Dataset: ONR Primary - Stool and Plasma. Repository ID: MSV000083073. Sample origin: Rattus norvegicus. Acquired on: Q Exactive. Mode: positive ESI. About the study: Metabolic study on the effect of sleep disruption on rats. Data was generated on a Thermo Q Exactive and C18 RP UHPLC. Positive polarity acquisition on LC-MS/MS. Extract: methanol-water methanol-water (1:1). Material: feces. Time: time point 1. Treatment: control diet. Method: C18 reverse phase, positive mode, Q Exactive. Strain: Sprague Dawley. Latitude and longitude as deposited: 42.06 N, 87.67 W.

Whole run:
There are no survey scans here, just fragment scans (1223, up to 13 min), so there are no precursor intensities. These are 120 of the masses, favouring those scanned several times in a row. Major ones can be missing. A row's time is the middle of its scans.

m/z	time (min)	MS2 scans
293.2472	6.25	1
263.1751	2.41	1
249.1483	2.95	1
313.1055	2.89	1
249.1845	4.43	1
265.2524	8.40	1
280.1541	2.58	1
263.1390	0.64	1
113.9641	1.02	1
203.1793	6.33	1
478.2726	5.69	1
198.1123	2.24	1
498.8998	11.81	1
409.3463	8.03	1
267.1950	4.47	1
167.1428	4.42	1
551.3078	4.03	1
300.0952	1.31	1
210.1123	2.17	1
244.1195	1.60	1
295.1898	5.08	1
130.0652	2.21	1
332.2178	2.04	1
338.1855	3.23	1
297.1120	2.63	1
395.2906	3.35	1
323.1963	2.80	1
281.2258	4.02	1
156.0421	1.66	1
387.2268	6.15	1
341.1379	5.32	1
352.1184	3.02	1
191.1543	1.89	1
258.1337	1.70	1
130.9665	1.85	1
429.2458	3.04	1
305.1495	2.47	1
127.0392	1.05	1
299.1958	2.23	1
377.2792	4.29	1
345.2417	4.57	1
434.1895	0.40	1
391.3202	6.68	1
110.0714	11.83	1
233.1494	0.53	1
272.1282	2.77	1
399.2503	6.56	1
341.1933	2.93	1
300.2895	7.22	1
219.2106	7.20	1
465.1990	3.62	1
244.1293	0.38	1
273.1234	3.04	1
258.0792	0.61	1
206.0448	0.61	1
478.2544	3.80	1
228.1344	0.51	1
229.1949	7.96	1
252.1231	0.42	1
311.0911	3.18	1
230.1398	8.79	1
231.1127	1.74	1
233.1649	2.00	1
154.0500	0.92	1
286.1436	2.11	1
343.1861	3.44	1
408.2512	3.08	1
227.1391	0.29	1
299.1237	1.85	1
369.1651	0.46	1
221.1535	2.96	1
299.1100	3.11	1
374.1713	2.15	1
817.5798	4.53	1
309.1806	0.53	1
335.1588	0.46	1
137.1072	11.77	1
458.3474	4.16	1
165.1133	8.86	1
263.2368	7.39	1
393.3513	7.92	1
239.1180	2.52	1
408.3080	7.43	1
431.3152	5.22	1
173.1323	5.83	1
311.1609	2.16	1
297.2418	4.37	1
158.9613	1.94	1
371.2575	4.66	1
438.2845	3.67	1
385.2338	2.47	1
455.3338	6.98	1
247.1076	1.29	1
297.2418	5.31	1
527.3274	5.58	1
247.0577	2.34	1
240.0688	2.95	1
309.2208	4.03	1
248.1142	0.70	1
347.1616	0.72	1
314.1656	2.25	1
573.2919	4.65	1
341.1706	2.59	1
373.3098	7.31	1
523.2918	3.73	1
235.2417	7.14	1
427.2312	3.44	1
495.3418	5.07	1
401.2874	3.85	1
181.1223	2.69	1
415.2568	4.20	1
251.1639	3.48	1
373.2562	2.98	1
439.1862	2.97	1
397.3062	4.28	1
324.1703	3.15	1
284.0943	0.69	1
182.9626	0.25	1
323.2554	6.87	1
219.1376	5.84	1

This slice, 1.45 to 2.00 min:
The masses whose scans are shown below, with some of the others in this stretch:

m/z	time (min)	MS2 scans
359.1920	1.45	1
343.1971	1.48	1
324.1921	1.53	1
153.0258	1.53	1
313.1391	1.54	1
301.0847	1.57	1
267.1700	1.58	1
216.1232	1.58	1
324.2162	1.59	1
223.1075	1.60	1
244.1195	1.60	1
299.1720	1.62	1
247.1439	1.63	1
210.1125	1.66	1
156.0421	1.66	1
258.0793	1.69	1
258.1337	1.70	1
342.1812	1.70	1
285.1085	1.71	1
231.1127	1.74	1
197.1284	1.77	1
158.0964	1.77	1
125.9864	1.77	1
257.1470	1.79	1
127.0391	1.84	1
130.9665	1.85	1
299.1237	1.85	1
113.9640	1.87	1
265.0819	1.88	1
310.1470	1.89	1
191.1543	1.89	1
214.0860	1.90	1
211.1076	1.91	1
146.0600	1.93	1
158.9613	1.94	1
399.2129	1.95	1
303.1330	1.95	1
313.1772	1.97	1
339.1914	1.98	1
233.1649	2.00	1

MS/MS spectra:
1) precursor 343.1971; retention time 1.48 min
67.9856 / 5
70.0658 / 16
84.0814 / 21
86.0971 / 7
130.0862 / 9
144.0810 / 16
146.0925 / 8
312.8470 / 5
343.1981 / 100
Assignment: Best ion formula, uncertain: C15H27N4O5+. The call may need more than this one scan.
Peak formulas, by exact mass: 70.0658 = C4H8N+ | 84.0814 = C5H10N+ | 86.0971 = C5H12N+ | 130.0862 = C6H12NO2+ | 144.0810 = C10H10N+ | 146.0925 = C5H12N3O2+ (C10H15NO3 lost) | 343.1981 = precursor

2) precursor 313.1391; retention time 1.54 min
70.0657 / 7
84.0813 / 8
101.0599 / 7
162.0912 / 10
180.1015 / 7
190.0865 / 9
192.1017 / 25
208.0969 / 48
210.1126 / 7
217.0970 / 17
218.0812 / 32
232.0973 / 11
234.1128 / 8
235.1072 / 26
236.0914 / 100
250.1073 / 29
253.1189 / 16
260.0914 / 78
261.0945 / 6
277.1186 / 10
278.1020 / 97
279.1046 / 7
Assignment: Ion C14H21N2O6+, likely [M+H]+ of C14H20N2O6; structure open.
Peak formulas, by exact mass: 70.0657 = C4H8N+ | 84.0813 = C5H10N+ | 101.0599 = C5H9O2+ | 162.0912 = C10H12NO+ (C4H9NO5 lost) | 180.1015 = C10H14NO2+ (C4H7NO4 lost) | 190.0865 = C11H12NO2+ (C3H9NO4 lost) | 192.1017 = C11H14NO2+ (C3H7NO4 lost) | 208.0969 = C11H14NO3+ (C3H7NO3 lost) | 210.1126 = C11H16NO3+ (C3H5NO3 lost) | 217.0970 = C12H13N2O2+ | 218.0812 = C12H12NO3+ | 232.0973 = C13H14NO3+ | 234.1128 = C13H16NO3+ (CH5NO3 lost) | 235.1072 = C12H15N2O3+ (C2H6O3 lost) | 236.0914 = C12H14NO4+ (C2H7NO2 lost) | 250.1073 = C13H16NO4+ (CH5NO2 lost) | 253.1189 = C12H17N2O4+ (C2H4O2 lost) | 260.0914 = C14H14NO4+ (2 H2O + NH3 lost) | 277.1186 = C14H17N2O4+ (2 H2O lost) | 278.1020 = C14H16NO5+ (H2O + NH3 lost)

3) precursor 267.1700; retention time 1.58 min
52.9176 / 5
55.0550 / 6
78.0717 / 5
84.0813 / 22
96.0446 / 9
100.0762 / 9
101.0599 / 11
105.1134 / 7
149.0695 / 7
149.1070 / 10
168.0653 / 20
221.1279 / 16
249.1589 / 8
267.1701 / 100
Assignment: Ion formula C14H23N2O3+; adduct and structure open.
Peak formulas, by exact mass: 55.0550 = C4H7+ | 84.0813 = C5H10N+ (C9H13NO3 lost) | 96.0446 = C5H6NO+ (C9H17NO2 lost) | 100.0762 = C5H10NO+ (C9H13NO2 lost) | 101.0599 = C5H9O2+ (C9H14N2O lost) | 149.1070 = C9H13N2+ (C5H10O3 lost) | 168.0653 = C8H10NO3+ (C6H13N lost) | 221.1279 = C12H17N2O2+ (C2H6O lost) | 267.1701 = precursor

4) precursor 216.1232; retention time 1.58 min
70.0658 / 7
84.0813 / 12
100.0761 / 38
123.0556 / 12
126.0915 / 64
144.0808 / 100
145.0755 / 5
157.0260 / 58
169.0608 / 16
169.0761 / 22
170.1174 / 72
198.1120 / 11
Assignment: Ion C10H18NO4+, likely [M+H]+ of C10H17NO4; structure open.
Peak formulas, by exact mass: 70.0658 = C4H8N+ (C6H10O4 lost) | 84.0813 = C5H10N+ (C5H8O4 lost) | 100.0761 = C5H10NO+ (C5H8O3 lost) | 126.0915 = C7H12NO+ (C3H6O3 lost) | 144.0808 = C10H10N+ | 170.1174 = C9H16NO2+ (CH2O2 lost) | 198.1120 = C10H16NO3+ (H2O lost)
Chance of each structure for C10H17NO4 [M+H]+: CC(C)C(C(=O)O)N1CCCC1C(=O)O: 0.40 | 3-methyl-2-(4-oxopentanoylamino)butanoic acid, CC(=O)CCC(=O)NC(C(=O)O)C(C)C: 0.06 | CCCC(=O)NC(CCC(C)=O)C(=O)O (in silico): 0.03 | other: 0.51

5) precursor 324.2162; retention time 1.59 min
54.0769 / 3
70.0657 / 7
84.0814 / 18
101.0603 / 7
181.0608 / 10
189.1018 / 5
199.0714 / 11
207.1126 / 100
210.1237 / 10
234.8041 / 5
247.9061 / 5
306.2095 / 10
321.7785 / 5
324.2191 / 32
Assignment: Fragments with one fitting formula: 101.0603 C5H9O2+, 84.0814 C5H10N+, 70.0657 C4H8N+. Possible markers: 84.0814 (lysine or pipecolate immonium).

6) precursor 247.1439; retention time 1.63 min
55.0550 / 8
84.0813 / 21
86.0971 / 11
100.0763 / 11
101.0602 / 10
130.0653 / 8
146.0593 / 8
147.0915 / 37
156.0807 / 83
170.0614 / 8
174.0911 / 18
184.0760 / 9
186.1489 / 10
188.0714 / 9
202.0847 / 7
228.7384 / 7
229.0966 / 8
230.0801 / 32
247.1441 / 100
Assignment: Best ion formula, uncertain: C14H19N2O2+.
Peak formulas, by exact mass: 55.0550 = C4H7+ (C10H12N2O2 lost) | 84.0813 = C5H10N+ (C9H9NO2 lost) | 86.0971 = C5H12N+ (C9H7NO2 lost) | 100.0763 = C5H10NO+ (C9H9NO lost) | 101.0602 = C5H9O2+ (C9H10N2 lost) | 130.0653 = C9H8N+ (C5H11NO2 lost) | 147.0915 = C9H11N2+ (C5H8O2 lost) | 156.0807 = C11H10N+ (C3H9NO2 lost) | 174.0911 = C11H12NO+ (C3H7NO lost) | 184.0760 = C12H10NO+ | 188.0714 = C11H10NO2+ (C3H9N lost) | 247.1441 = precursor

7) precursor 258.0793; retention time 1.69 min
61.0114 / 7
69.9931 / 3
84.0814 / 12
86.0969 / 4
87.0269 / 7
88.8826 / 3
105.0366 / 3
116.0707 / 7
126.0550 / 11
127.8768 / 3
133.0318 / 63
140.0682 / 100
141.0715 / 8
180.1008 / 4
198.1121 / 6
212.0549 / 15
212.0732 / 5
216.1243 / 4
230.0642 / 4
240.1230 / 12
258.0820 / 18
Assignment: Best ion formula, uncertain: C11H16NO4S+. The call may need more than this one scan. Much of the strong signal is not assigned to this ion.

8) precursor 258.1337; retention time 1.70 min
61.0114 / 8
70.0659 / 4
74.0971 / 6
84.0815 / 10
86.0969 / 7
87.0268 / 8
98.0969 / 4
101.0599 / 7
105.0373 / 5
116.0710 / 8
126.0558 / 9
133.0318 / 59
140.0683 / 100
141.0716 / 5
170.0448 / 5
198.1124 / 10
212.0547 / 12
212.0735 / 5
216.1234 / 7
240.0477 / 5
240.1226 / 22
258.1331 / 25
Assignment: Best ion formula, uncertain: C12H20NO5+. The call may need more than this one scan. Much of the strong signal is not assigned to this ion.

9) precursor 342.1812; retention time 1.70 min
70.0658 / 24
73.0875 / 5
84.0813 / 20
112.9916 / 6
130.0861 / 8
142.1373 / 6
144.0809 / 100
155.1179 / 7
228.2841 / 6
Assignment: Level 4: C19H23N3O3 | [M+H]+.
Peak formulas, by exact mass: 70.0658 = C4H8N+ | 84.0813 = C5H10N+ | 130.0861 = C6H12NO2+ | 144.0809 = C10H10N+ (C9H14N2O3 lost) | 155.1179 = C8H15N2O+ (C11H9NO2 lost)

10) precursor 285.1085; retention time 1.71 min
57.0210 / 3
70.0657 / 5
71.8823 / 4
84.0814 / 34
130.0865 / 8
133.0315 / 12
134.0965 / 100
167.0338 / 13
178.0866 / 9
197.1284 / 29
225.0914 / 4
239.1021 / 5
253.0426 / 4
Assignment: Ranked ion formulas (unconfirmed): C12H17N2O6+, score 0.77. Top candidate: [M+H]+ of C12H16N2O6. If C12H17N2O6+: fragments: 239.1021 C11H15N2O4+, 197.1284 C10H17N2O2+, 178.0866 C10H12NO2+, 167.0338 C8H7O4+, 134.0965 C9H12N+, 130.0865 C6H12NO2+, 84.0814 C5H10N+, 70.0657 C4H8N+.

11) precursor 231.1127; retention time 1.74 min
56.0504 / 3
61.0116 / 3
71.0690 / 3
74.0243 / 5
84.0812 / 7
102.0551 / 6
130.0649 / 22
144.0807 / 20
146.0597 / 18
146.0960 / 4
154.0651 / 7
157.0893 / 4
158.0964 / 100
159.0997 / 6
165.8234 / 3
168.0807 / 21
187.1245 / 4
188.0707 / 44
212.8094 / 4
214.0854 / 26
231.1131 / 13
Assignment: Neutral formula C13H14N2O2 ([M+H]+); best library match Tetrahydroharman-3-carboxylic acid, SMILES CC1NC(C(=O)O)Cc2c1[nH]c1ccccc21. A positional isomer or stereoisomer could give the same spectrum.
Peak formulas, by exact mass: 56.0504 = C3H6N+ (C10H9NO2 lost) | 74.0243 = C2H4NO2+ (C11H11N lost) | 102.0551 = C4H8NO2+ (C9H7N lost) | 130.0649 = C9H8N+ indolylmethyl (quinolinium) | 144.0807 = C10H10N+ (C3H5NO2 lost) | 146.0597 = C9H8NO+ (C4H7NO lost) | 154.0651 = C11H8N+ (C2H7NO2 lost) | 158.0964 = C11H12N+ (C2H3NO2 lost) | 168.0807 = C12H10N+ (CH5NO2 lost) | 188.0707 = C11H10NO2+ (C2H5N lost) | 231.1131 = precursor

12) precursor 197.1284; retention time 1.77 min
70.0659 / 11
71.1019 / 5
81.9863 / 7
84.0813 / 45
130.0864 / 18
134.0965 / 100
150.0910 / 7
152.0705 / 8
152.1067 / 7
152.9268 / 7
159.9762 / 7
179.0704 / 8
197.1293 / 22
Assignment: [M+H]+ of C10H16N2O2; best candidate, uncertain: alpha-Amino-1H-pyrrole-1-hexanoic acid, NC(CCCCn1cccc1)C(=O)O. Likely class: Carboxylic acids and derivatives.
Peak formulas, by exact mass: 70.0659 = C4H8N+ (C6H9NO2 lost) | 84.0813 = C5H10N+ (C5H7NO2 lost) | 130.0864 = C6H12NO2+ (C4H5N lost) | 134.0965 = C9H12N+ (CH5NO2 lost) | 150.0910 = C9H12NO+ (CH5NO lost) | 152.0705 = C8H10NO2+ (C2H7N lost) | 152.1067 = C9H14NO+ (CH3NO lost) | 197.1293 = precursor
Chance of each structure for C10H16N2O2 [M+H]+: alpha-Amino-1H-pyrrole-1-hexanoic acid, NC(CCCCn1cccc1)C(=O)O: 0.69 | other: 0.31

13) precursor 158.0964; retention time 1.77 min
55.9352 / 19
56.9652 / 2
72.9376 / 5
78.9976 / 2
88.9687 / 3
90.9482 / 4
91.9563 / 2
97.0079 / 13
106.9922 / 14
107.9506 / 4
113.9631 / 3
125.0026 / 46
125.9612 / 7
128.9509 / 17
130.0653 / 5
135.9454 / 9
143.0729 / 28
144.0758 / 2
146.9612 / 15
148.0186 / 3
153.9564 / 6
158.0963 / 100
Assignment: Ion formula C11H12N+; adduct and structure open. May be an in-source fragment.

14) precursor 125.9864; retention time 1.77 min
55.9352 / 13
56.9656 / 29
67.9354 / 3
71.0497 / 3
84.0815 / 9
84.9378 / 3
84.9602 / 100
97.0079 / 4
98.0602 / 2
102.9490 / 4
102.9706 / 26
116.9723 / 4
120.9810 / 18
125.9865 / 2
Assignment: Likely calcium adduct ion: CaC3H4NO2+.

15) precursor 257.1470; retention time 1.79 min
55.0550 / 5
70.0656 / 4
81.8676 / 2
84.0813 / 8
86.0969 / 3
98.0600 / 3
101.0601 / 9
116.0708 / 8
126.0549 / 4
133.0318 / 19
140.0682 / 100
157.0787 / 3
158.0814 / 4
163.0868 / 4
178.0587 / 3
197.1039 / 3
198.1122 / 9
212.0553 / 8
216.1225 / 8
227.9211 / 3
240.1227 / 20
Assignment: Best ion formula, uncertain: C10H22N2NaO4+. This scan alone may not settle the call.
Peak formulas, by exact mass: 55.0550 = C4H7+ | 70.0656 = C4H8N+ (C6H14NNaO4 lost) | 84.0813 = C5H10N+ (C5H12NNaO4 lost) | 101.0601 = C5H9O2+ (C5H13N2NaO2 lost) | 116.0708 = C5H10NO2+ (C5H12NNaO2 lost) | 140.0682 = C5H11NNaO2+ (C5H11NO2 lost) | 158.0814 = C7H12NO3+ | 198.1122 = C10H16NO3+ | 216.1225 = C10H18NO4+

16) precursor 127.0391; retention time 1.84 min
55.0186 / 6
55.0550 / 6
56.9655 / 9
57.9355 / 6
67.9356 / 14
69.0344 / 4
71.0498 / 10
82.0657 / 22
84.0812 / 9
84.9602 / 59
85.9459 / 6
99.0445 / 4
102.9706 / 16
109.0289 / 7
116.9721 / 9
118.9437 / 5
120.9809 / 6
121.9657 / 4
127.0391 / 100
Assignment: Precursor loses H2O to 109.0289. Fragments with one fitting formula: 109.0289 C6H5O2+, 99.0445 C5H7O2+, 71.0498 C4H7O+, 55.0550 C4H7+, 55.0186 C3H3O+.

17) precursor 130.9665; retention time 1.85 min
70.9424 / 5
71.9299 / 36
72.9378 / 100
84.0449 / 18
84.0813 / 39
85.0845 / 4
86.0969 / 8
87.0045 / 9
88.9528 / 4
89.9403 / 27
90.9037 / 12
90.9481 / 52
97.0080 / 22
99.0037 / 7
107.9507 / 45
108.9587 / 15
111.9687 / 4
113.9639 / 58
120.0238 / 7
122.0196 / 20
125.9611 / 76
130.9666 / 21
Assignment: Reads as inorganic or metal-containing ion.

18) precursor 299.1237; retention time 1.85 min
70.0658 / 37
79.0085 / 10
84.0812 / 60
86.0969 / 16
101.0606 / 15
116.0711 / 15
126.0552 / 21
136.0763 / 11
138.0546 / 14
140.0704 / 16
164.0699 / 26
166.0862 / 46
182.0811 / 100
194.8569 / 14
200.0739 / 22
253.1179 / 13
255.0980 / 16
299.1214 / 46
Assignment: Best ion formula, uncertain: C13H19N2O6+.
Peak formulas, by exact mass: 70.0658 = C4H8N+ | 84.0812 = C5H10N+ | 86.0969 = C5H12N+ | 101.0606 = C5H9O2+ (C8H10N2O4 lost) | 116.0711 = C5H10NO2+ (C8H9NO4 lost) | 126.0552 = C6H8NO2+ (C7H11NO4 lost) | 136.0763 = C8H10NO+ (C5H9NO5 lost) | 138.0546 = C7H8NO2+ (C6H11NO4 lost) | 140.0704 = C7H10NO2+ (C6H9NO4 lost) | 164.0699 = C9H10NO2+ (C4H9NO4 lost) | 166.0862 = C9H12NO2+ (C4H7NO4 lost) | 182.0811 = C9H12NO3+ (C4H7NO3 lost) | 253.1179 = C12H17N2O4+ (CH2O2 lost) | 255.0980 = C11H15N2O5+ (C2H4O lost) | 299.1214 = precursor

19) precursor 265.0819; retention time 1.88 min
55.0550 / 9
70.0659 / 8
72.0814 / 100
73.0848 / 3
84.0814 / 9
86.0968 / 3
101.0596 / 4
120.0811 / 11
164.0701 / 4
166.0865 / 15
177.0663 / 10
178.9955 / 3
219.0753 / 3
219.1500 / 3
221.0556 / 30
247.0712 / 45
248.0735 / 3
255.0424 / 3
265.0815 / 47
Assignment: Formula only (level 4): C12H12N2O5, [M+H]+.
Peak formulas, by exact mass: 55.0550 = C4H7+ | 70.0659 = C4H8N+ (C8H5NO5 lost) | 120.0811 = C8H10N+ (C4H3NO5 lost) | 166.0865 = C9H12NO2+ (C3HNO3 lost) | 177.0663 = C9H9N2O2+ (C3H4O3 lost) | 221.0556 = C10H9N2O4+ (C2H4O lost) | 247.0712 = C12H11N2O4+ (H2O lost) | 265.0815 = precursor

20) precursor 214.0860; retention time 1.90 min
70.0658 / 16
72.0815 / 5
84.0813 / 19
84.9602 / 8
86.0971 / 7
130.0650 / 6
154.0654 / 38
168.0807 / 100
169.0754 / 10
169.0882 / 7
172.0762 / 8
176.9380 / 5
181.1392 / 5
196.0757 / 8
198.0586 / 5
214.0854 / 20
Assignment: Ion C13H12NO2+, likely [M+H]+ of C13H11NO2; structure open.
Peak formulas, by exact mass: 130.0650 = C9H8N+ (C4H4O2 lost) | 154.0654 = C11H8N+ (C2H4O2 lost) | 168.0807 = C12H10N+ (CH2O2 lost) | 172.0762 = C11H10NO+ (C2H2O lost) | 196.0757 = C13H10NO+ (H2O lost) | 214.0854 = precursor

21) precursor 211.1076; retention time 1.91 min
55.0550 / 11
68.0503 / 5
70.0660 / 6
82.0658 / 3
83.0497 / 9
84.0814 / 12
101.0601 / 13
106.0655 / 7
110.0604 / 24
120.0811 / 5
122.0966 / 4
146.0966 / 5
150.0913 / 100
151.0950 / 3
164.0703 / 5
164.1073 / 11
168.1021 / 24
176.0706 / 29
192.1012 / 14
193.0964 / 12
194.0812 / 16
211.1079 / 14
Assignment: Ion formula C10H15N2O3+; adduct and structure open.
Peak formulas, by exact mass: 55.0550 = C4H7+ (C6H8N2O3 lost) | 68.0503 = C4H6N+ (C6H9NO3 lost) | 70.0660 = C4H8N+ (C6H7NO3 lost) | 83.0497 = C5H7O+ (C5H8N2O2 lost) | 84.0814 = C5H10N+ (C5H5NO3 lost) | 101.0601 = C5H9O2+ (C5H6N2O lost) | 106.0655 = C7H8N+ (C3H7NO3 lost) | 110.0604 = C6H8NO+ (C4H7NO2 lost) | 120.0811 = C8H10N+ (C2H5NO3 lost) | 150.0913 = C9H12NO+ (CH3NO2 lost) | 164.0703 = C9H10NO2+ (CH5NO lost) | 168.1021 = C9H14NO2+ (HNCO lost) | 176.0706 = C10H10NO2+ (H2O + NH3 lost) | 194.0812 = C10H12NO3+ (NH3 lost) | 211.1079 = precursor

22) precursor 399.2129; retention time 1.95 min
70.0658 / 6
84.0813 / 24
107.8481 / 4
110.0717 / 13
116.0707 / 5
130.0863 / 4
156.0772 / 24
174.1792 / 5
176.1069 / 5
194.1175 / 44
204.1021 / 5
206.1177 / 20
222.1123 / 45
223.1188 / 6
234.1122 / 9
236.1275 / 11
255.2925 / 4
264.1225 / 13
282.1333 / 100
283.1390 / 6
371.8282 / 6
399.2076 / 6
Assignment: Best ion formula, uncertain: C19H31N2O7+.
Peak formulas, by exact mass: 70.0658 = C4H8N+ | 84.0813 = C5H10N+ | 116.0707 = C5H10NO2+ | 130.0863 = C6H12NO2+ | 176.1069 = C11H14NO+ | 194.1175 = C11H16NO2+ | 204.1021 = C12H14NO2+ (C7H17NO5 lost) | 206.1177 = C12H16NO2+ (C7H15NO5 lost) | 222.1123 = C12H16NO3+ (C7H15NO4 lost) | 223.1188 = C9H19O6+ (C10H12N2O lost) | 234.1122 = C13H16NO3+ (C6H15NO4 lost) | 236.1275 = C13H18NO3+ (C6H13NO4 lost) | 264.1225 = C14H18NO4+ (C5H13NO3 lost) | 282.1333 = C14H20NO5+ (C5H11NO2 lost)

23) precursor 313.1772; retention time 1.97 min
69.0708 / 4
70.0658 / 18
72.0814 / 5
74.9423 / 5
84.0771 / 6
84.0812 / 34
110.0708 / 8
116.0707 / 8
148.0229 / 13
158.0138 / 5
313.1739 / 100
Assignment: Fragments with one fitting formula: 116.0707 C5H10NO2+, 110.0708 C5H8N3+, 84.0812 C5H10N+, 72.0814 C4H10N+, 70.0658 C4H8N+. Possible markers: 110.0708 (histidine immonium), 84.0812 (lysine or pipecolate immonium), 70.0658 (proline immonium).

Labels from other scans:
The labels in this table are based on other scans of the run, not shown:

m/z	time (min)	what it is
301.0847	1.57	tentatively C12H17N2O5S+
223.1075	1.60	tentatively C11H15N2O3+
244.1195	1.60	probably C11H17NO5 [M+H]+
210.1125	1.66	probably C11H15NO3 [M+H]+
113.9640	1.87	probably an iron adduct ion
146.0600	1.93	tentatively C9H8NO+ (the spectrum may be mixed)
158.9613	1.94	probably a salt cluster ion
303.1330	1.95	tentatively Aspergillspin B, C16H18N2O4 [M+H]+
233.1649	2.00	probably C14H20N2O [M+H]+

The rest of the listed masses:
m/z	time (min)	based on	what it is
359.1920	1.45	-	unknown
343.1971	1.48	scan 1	tentatively C15H27N4O5+
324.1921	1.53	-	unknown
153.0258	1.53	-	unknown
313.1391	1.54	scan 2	probably C14H20N2O6 [M+H]+
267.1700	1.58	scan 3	C14H23N2O3+
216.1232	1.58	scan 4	probably C10H17NO4 [M+H]+
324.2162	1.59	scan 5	unknown
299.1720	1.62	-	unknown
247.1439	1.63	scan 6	tentatively C14H19N2O2+
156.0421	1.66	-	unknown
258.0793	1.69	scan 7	tentatively C11H16NO4S+ (the spectrum may be mixed)
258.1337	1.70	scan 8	tentatively C12H20NO5+ (the spectrum may be mixed)
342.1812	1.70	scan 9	probably C19H23N3O3 [M+H]+
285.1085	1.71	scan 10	unknown
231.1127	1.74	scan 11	putatively Tetrahydroharman-3-carboxylic acid, C13H14N2O2 [M+H]+
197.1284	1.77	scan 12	tentatively alpha-Amino-1H-pyrrole-1-hexanoic acid, C10H16N2O2 [M+H]+
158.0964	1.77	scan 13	probably C11H12N+
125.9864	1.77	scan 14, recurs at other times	probably a calcium adduct ion (perhaps background, or a peak's tail)
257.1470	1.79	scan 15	tentatively C10H22N2NaO4+
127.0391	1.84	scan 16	unknown
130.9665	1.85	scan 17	probably an inorganic or metal-containing ion
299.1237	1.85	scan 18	tentatively C13H19N2O6+
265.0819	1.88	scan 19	probably C12H12N2O5 [M+H]+
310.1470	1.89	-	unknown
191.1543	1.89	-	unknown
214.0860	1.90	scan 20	probably C13H11NO2 [M+H]+
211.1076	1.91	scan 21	C10H15N2O3+
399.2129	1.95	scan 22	tentatively C19H31N2O7+
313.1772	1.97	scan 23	unknown
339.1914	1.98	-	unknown